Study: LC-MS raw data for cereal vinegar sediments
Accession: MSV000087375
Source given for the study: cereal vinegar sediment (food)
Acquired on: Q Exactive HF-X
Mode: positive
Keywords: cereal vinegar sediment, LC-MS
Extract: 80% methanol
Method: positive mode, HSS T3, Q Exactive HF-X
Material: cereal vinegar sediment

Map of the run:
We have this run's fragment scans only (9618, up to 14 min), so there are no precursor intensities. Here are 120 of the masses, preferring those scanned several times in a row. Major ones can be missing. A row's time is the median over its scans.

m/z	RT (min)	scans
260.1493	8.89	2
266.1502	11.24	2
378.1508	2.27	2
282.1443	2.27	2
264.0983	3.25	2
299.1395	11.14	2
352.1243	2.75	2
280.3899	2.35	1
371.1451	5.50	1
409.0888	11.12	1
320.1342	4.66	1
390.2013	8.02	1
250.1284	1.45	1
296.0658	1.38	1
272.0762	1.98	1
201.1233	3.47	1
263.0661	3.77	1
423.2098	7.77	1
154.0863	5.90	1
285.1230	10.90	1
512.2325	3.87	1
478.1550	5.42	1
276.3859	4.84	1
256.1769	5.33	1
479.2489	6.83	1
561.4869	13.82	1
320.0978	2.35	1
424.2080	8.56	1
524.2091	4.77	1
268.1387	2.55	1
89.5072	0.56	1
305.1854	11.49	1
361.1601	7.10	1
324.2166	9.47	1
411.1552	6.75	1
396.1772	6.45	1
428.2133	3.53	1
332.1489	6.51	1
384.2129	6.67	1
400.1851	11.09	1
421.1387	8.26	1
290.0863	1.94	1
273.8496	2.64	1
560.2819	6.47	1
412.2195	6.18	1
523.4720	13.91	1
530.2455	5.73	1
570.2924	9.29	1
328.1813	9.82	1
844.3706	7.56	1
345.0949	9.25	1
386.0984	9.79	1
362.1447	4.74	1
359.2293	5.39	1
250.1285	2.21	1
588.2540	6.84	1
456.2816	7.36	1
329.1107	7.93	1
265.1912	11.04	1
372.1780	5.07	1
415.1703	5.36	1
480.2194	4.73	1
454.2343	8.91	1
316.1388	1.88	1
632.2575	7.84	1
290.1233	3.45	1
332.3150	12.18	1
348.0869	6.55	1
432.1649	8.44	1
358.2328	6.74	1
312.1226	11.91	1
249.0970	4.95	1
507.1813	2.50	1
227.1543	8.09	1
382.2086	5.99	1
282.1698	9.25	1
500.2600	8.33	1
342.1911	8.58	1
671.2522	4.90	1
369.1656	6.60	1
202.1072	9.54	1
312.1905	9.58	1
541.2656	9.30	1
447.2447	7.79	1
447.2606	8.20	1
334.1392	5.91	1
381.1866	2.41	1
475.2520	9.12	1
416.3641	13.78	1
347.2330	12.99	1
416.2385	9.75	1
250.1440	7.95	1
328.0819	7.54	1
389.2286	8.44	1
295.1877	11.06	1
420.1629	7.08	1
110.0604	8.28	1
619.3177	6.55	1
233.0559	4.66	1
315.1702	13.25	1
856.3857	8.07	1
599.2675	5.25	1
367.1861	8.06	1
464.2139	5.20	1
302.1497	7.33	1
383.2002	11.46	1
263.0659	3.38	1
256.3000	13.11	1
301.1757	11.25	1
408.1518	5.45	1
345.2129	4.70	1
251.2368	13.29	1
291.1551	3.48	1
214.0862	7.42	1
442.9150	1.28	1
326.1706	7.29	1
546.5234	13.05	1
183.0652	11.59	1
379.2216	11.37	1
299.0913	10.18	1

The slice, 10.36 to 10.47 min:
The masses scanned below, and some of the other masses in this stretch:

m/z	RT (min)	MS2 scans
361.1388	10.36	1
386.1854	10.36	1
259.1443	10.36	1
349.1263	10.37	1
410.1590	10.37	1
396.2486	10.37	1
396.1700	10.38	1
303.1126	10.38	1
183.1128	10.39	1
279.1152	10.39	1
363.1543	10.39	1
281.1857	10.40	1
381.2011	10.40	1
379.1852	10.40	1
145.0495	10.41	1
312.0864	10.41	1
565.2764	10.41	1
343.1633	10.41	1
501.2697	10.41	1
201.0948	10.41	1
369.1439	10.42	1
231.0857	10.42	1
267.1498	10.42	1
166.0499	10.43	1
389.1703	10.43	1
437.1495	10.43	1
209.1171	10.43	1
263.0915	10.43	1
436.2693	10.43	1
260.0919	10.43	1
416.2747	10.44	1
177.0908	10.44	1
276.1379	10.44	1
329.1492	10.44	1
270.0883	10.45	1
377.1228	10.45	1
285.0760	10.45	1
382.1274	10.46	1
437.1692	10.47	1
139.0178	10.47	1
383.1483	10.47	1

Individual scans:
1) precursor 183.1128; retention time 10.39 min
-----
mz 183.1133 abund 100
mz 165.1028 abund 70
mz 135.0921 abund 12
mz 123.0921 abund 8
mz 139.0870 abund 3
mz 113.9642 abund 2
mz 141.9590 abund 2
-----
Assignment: Composition C9H15N2O2+; not identified further. Confidence 0.99.
Fragment ions: 183.1133 = precursor; 165.1028 = C9H13N2O+ loss of H2O; 139.0870 = C7H11N2O+ loss of C2H4O; 135.0921 = C8H11N2+ loss of CH4O2; 123.0921 = C7H11N2+ loss of C2H4O2

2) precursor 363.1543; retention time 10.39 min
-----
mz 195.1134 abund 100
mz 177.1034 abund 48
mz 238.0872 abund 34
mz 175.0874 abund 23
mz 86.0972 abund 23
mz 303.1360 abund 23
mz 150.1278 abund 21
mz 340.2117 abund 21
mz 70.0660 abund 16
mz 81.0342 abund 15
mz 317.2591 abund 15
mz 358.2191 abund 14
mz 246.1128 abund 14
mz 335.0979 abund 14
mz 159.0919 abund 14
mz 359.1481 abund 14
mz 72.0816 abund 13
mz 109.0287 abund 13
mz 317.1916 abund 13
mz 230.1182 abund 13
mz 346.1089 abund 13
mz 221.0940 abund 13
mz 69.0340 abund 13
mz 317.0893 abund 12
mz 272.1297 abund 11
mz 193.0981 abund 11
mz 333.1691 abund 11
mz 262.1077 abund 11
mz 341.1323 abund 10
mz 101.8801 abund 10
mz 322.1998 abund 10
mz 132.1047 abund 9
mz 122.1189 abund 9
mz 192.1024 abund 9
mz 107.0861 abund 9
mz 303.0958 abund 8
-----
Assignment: Ion formula probably C18H23N2O6+. This ion alone may not settle the call. Confidence 0.86.
Fragment ions: 303.1360 = C16H19N2O4+ loss of C2H4O2; 272.1297 = C16H18NO3+ loss of C2H5NO3; 262.1077 = C14H16NO4+; 246.1128 = C14H16NO3+; 238.0872 = C15H12NO2+; 230.1182 = C14H16NO2+; 221.0940 = C11H13N2O3+; 195.1134 = C10H15N2O2+; 193.0981 = C10H13N2O2+; 192.1024 = C11H14NO2+; 177.1034 = C10H13N2O+; 175.0874 = C10H11N2O+; 159.0919 = C10H11N2+; 150.1278 = C10H16N+; 109.0287 = C6H5O2+; 107.0861 = C8H11+; 86.0972 = C5H12N+; 81.0342 = C5H5O+; 72.0816 = C4H10N+; 70.0660 = C4H8N+; 69.0340 = C4H5O+

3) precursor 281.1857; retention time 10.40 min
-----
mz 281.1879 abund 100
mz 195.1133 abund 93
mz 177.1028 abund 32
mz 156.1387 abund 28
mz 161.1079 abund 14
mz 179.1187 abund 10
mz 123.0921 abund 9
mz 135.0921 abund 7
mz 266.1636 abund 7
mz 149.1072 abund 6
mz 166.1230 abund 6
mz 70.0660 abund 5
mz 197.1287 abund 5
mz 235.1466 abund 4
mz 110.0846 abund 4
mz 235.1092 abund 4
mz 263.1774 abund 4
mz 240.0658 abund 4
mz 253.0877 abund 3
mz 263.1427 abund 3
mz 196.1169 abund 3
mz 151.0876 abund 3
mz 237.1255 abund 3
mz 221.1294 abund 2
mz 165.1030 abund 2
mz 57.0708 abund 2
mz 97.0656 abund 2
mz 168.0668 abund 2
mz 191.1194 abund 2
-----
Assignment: Composition C15H25N2O3+; not identified further. Confidence 0.96.
Fragment ions: 281.1879 = precursor; 197.1287 = C10H17N2O2+ loss of C5H8O; 195.1133 = C10H15N2O2+ loss of C5H10O; 179.1187 = C10H15N2O+; 177.1028 = C10H13N2O+; 166.1230 = C10H16NO+; 161.1079 = C10H13N2+; 156.1387 = C9H18NO+; 149.1072 = C9H13N2+; 135.0921 = C8H11N2+; 123.0921 = C7H11N2+; 70.0660 = C4H8N+

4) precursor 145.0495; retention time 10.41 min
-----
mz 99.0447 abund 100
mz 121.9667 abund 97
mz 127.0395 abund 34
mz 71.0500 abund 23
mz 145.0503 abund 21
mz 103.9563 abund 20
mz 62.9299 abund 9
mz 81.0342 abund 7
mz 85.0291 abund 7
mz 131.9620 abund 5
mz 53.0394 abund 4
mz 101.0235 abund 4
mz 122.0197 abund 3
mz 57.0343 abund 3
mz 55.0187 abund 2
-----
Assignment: Composition C6H9O4+; not identified further. Confidence 0.99.
Fragment ions: 145.0503 = precursor; 127.0395 = C6H7O3+ loss of H2O; 99.0447 = C5H7O2+ loss of CH2O2; 85.0291 = C4H5O2+ loss of C2H4O2; 81.0342 = C5H5O+ loss of CH2O2 + H2O; 71.0500 = C4H7O+ loss of C2H2O3; 53.0394 = C4H5+ loss of C2H4O4

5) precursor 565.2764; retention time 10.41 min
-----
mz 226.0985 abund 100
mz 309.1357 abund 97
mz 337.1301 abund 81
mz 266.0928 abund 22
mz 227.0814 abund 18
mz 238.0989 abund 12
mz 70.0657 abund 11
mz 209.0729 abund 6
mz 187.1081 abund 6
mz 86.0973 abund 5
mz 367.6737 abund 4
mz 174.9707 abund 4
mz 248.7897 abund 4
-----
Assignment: By mass alone: 86.0973 C5H12N+, 70.0657 C4H8N+.

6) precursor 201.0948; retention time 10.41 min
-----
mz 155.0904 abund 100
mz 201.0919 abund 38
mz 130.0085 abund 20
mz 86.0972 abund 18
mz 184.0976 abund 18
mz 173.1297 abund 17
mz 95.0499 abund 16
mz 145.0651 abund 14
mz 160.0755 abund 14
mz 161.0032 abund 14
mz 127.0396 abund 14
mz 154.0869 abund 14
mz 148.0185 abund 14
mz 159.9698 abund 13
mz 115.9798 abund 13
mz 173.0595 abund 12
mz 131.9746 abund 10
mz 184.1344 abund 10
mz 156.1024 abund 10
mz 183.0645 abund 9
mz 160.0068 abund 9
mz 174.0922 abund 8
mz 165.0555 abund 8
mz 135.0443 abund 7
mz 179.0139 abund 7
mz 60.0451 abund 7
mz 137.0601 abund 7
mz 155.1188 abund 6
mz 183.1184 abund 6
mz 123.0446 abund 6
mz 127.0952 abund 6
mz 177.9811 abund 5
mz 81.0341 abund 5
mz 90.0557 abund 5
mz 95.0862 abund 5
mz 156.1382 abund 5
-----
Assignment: Composition C9H14NO4+; not identified further. What was isolated is the M+1 isotope of that ion.

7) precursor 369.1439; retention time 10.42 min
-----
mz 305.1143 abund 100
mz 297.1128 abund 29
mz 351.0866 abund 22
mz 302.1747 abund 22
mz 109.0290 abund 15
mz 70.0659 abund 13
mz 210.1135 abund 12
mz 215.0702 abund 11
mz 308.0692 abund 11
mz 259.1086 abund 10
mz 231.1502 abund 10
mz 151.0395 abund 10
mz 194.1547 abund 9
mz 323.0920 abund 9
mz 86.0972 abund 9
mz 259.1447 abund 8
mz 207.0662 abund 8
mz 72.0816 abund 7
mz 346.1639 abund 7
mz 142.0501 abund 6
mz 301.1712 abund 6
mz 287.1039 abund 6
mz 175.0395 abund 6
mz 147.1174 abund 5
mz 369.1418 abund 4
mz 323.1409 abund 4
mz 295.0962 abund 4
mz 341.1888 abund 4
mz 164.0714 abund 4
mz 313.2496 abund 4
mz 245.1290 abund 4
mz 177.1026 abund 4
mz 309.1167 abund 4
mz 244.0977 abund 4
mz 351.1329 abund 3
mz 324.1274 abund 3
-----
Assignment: Formula only (level 4): C20H20N2O5, [M+H]+.
Fragment ions: 369.1418 = precursor; 323.1409 = C19H19N2O3+ loss of CH2O2; 323.0920 = C19H15O5+ loss of CH6N2; 308.0692 = C18H12O5+•; 305.1143 = C15H17N2O5+ loss of C5H4; 297.1128 = C18H17O4+ loss of C2H4N2O; 287.1039 = C15H15N2O4+ loss of C5H6O; 259.1086 = C14H15N2O3+; 210.1135 = C11H16NO3+; 207.0662 = C11H11O4+; 175.0395 = C10H7O3+; 164.0714 = C9H10NO2+; 151.0395 = C8H7O3+; 147.1174 = C11H15+; 142.0501 = C6H8NO3+; 109.0290 = C6H5O2+; 86.0972 = C5H12N+; 72.0816 = C4H10N+; 70.0659 = C4H8N+

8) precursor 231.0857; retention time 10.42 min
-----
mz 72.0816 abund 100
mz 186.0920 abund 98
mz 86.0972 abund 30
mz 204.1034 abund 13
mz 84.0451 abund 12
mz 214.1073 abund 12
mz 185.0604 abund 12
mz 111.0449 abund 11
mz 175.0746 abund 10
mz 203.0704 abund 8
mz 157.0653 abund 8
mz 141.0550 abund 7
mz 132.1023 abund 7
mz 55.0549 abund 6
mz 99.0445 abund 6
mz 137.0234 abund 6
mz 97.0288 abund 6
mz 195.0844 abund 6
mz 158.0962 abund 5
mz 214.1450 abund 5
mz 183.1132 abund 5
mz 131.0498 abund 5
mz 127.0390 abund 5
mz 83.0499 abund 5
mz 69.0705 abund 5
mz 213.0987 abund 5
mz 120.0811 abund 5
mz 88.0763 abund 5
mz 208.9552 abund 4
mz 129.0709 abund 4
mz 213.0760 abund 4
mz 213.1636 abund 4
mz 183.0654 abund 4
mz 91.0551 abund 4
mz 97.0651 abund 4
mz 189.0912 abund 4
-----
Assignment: By mass alone: 141.0550 C7H9O3+, 111.0449 C6H7O2+, 99.0445 C5H7O2+, 97.0288 C5H5O2+, 84.0451 C4H6NO+, 72.0816 C4H10N+, 55.0549 C4H7+.

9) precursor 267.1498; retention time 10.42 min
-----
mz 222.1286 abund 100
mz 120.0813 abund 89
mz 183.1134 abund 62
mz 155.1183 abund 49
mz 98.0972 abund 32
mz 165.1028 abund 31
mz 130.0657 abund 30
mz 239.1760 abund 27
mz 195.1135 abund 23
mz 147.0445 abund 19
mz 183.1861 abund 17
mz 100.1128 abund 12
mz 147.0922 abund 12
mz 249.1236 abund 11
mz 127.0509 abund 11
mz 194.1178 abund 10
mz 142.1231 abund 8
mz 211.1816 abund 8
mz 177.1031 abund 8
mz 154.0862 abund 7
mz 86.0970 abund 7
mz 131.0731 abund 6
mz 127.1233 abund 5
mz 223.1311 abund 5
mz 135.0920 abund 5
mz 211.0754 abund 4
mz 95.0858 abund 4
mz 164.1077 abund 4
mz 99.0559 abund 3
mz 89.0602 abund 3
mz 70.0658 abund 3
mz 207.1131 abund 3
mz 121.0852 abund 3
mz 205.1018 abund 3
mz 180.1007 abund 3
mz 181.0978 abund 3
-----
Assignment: Mass differences fit CH3NO to 222.1286. By mass alone: 147.0922 C9H11N2+, 142.1231 C8H16NO+, 130.0657 C9H8N+, 120.0813 C8H10N+, 100.1128 C6H14N+, 98.0972 C6H12N+, 86.0970 C5H12N+. Possible markers: 130.0657 (indole methylene), 120.0813 (phenylalanine immonium).

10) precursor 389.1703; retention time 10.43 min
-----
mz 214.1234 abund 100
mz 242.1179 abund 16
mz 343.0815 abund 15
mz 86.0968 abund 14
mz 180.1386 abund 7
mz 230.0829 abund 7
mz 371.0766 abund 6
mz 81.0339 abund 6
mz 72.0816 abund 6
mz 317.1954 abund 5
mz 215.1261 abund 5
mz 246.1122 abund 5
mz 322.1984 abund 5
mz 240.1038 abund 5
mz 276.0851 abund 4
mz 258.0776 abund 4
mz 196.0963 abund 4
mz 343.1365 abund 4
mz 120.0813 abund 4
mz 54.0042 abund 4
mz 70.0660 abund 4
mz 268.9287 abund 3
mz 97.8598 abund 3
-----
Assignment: By mass alone: 86.0968 C5H12N+, 81.0339 C5H5O+, 72.0816 C4H10N+.

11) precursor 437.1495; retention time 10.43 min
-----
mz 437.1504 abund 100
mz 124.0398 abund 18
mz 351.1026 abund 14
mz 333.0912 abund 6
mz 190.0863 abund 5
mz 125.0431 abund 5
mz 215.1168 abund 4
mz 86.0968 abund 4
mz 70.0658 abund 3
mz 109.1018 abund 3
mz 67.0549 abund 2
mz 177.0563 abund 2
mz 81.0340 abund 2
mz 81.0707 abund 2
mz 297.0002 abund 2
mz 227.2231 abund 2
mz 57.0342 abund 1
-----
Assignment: By mass alone: 124.0398 C6H6NO2+, 109.1018 C8H13+, 86.0968 C5H12N+, 81.0707 C6H9+, 81.0340 C5H5O+, 70.0658 C4H8N+, 67.0549 C5H7+, 57.0342 C3H5O+. Possible markers: 86.0968 (leucine or isoleucine immonium), 70.0658 (proline immonium).

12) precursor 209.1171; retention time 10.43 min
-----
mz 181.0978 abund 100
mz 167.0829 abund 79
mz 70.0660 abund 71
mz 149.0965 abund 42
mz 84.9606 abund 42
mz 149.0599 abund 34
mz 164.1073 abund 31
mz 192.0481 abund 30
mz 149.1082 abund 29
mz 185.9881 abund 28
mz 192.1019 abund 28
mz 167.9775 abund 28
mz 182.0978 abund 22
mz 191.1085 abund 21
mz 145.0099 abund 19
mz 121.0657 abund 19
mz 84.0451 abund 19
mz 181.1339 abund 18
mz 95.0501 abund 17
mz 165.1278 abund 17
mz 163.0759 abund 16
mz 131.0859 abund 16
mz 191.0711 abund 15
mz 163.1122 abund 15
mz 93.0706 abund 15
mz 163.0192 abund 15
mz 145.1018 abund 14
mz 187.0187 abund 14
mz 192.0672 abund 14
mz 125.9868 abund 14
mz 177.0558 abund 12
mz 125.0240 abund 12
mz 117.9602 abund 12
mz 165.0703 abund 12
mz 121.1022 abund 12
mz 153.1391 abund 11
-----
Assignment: Mass differences fit H2O to 191.1085, CO2 to 165.1278, C2H6O to 163.0759, C2H4O2 to 149.0965. By mass alone: 167.0829 C8H11N2O2+, 163.1122 C11H15O+, 149.1082 C9H13N2+, 149.0965 C10H13O+, 145.1018 C11H13+, 131.0859 C10H11+, 125.0240 C6H5O3+, 121.1022 C9H13+, 121.0657 C8H9O+, 95.0501 C6H7O+, 93.0706 C7H9+, 70.0660 C4H8N+. Possible markers: 70.0660 (proline immonium).

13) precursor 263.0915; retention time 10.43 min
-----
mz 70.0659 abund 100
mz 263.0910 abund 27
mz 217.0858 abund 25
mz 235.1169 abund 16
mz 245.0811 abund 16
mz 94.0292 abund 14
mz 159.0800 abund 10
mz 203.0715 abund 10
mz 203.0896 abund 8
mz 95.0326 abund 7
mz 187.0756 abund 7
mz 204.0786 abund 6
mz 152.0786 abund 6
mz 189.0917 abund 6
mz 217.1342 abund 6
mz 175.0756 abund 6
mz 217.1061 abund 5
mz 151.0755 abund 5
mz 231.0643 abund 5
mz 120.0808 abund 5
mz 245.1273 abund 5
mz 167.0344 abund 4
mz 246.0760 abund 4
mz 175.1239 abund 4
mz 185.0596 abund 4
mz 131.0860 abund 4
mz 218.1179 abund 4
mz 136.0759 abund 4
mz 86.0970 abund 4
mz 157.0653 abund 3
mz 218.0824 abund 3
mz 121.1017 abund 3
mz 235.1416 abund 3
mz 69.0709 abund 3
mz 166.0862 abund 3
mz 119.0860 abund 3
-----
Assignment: Mass differences fit H2O to 245.0811. By mass alone: 94.0292 C5H4NO+, 70.0659 C4H8N+. Possible markers: 70.0659 (proline immonium).

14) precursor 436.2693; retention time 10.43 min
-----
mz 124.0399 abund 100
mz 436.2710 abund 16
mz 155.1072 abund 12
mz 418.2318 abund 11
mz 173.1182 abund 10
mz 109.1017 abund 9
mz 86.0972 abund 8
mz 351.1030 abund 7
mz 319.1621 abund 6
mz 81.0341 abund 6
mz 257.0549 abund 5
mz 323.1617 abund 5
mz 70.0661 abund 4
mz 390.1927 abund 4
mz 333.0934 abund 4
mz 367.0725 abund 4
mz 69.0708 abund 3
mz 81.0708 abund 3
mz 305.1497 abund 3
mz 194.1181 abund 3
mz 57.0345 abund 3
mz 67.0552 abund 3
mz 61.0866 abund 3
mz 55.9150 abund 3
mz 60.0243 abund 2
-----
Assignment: Formula candidates: C24H38NO6+ 0.54. Assuming C24H38NO6+: fragment formulas: 173.1182 C9H17O3+, 155.1072 C9H15O2+, 109.1017 C8H13+, 81.0341 C5H5O+.

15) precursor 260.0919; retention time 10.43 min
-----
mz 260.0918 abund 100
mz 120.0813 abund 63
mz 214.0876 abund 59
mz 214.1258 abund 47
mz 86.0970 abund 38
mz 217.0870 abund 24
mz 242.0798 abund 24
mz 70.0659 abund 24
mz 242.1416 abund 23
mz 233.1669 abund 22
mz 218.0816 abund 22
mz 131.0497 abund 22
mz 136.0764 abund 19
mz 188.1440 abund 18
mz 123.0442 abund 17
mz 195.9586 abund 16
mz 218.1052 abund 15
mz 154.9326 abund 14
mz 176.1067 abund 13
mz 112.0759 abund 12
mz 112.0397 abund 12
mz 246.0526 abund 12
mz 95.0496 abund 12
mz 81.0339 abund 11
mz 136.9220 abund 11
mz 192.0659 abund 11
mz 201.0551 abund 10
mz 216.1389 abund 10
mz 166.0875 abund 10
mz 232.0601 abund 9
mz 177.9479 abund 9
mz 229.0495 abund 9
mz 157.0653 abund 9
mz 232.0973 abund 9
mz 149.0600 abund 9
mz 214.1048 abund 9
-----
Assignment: C14H14NO4+; most likely C14H13NO4 as [M+H]+. No structure assigned. Confidence 0.95.
Fragment ions: 260.0918 = precursor; 232.0973 = C13H14NO3+ loss of CO; 218.0816 = C12H12NO3+ loss of C2H2O; 217.0870 = C13H13O3+ loss of HNCO; 214.0876 = C13H12NO2+ loss of CH2O2; 201.0551 = C12H9O3+ loss of C2H5NO; 192.0659 = C10H10NO3+ loss of C4H4O; 157.0653 = C11H9O+; 149.0600 = C9H9O2+; 136.0764 = C8H10NO+; 131.0497 = C9H7O+; 123.0442 = C7H7O2+; 120.0813 = C8H10N+; 112.0759 = C6H10NO+; 112.0397 = C5H6NO2+; 95.0496 = C6H7O+; 81.0339 = C5H5O+; 70.0659 = C4H8N+
Candidates for C14H13NO4 [M+H]+, with the chance of each: 2-(furan-2-carbonylamino)-3-phenylpropanoic acid, O=C(NC(Cc1ccccc1)C(=O)O)c1ccco1: 0.22; something else: 0.78

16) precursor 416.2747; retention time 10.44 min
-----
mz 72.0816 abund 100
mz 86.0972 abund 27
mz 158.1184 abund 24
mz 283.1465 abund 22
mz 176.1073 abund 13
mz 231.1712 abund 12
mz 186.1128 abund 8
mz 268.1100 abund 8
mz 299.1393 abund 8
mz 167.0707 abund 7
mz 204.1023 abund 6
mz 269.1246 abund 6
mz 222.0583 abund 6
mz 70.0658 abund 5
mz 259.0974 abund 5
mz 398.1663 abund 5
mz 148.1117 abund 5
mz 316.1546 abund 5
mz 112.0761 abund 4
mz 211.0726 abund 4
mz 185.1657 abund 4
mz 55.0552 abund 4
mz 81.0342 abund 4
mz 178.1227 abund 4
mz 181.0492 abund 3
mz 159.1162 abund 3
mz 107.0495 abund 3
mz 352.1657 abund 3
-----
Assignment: Formula candidates: C20H38N3O6+ 0.17. By mass alone: 158.1184 C8H16NO2+, 86.0972 C5H12N+, 72.0816 C4H10N+, 70.0658 C4H8N+. Possible markers: 86.0972 (leucine or isoleucine immonium).

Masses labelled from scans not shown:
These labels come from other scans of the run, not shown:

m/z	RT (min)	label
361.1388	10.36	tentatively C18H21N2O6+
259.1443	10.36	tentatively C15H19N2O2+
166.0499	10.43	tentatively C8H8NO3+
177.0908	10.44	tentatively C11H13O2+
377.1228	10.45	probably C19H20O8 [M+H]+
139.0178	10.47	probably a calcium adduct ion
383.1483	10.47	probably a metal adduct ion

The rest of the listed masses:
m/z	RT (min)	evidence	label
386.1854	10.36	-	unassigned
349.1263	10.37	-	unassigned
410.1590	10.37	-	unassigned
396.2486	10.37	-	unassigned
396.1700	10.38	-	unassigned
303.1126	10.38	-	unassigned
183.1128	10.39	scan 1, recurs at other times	C9H15N2O2+ (perhaps background, or a peak's tail)
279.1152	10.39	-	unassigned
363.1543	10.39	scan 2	tentatively C18H23N2O6+
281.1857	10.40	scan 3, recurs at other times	C15H25N2O3+ (perhaps background, or a peak's tail)
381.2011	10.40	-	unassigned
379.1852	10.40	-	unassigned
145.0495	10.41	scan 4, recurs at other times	C6H9O4+ (perhaps background, or a peak's tail)
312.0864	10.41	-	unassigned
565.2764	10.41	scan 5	unassigned
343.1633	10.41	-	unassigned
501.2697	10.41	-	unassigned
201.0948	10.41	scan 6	perhaps an isotope peak of C9H14NO4+
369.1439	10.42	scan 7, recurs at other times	probably C20H20N2O5 [M+H]+ (perhaps background, or a peak's tail)
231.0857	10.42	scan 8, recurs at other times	unassigned (perhaps background, or a peak's tail)
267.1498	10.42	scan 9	unassigned
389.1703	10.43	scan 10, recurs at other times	unassigned (perhaps background, or a peak's tail)
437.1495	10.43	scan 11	unassigned
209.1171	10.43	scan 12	unassigned
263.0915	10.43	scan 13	unassigned
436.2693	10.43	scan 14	unassigned
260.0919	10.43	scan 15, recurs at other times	probably C14H13NO4 [M+H]+ (perhaps background, or a peak's tail)
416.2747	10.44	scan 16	unassigned
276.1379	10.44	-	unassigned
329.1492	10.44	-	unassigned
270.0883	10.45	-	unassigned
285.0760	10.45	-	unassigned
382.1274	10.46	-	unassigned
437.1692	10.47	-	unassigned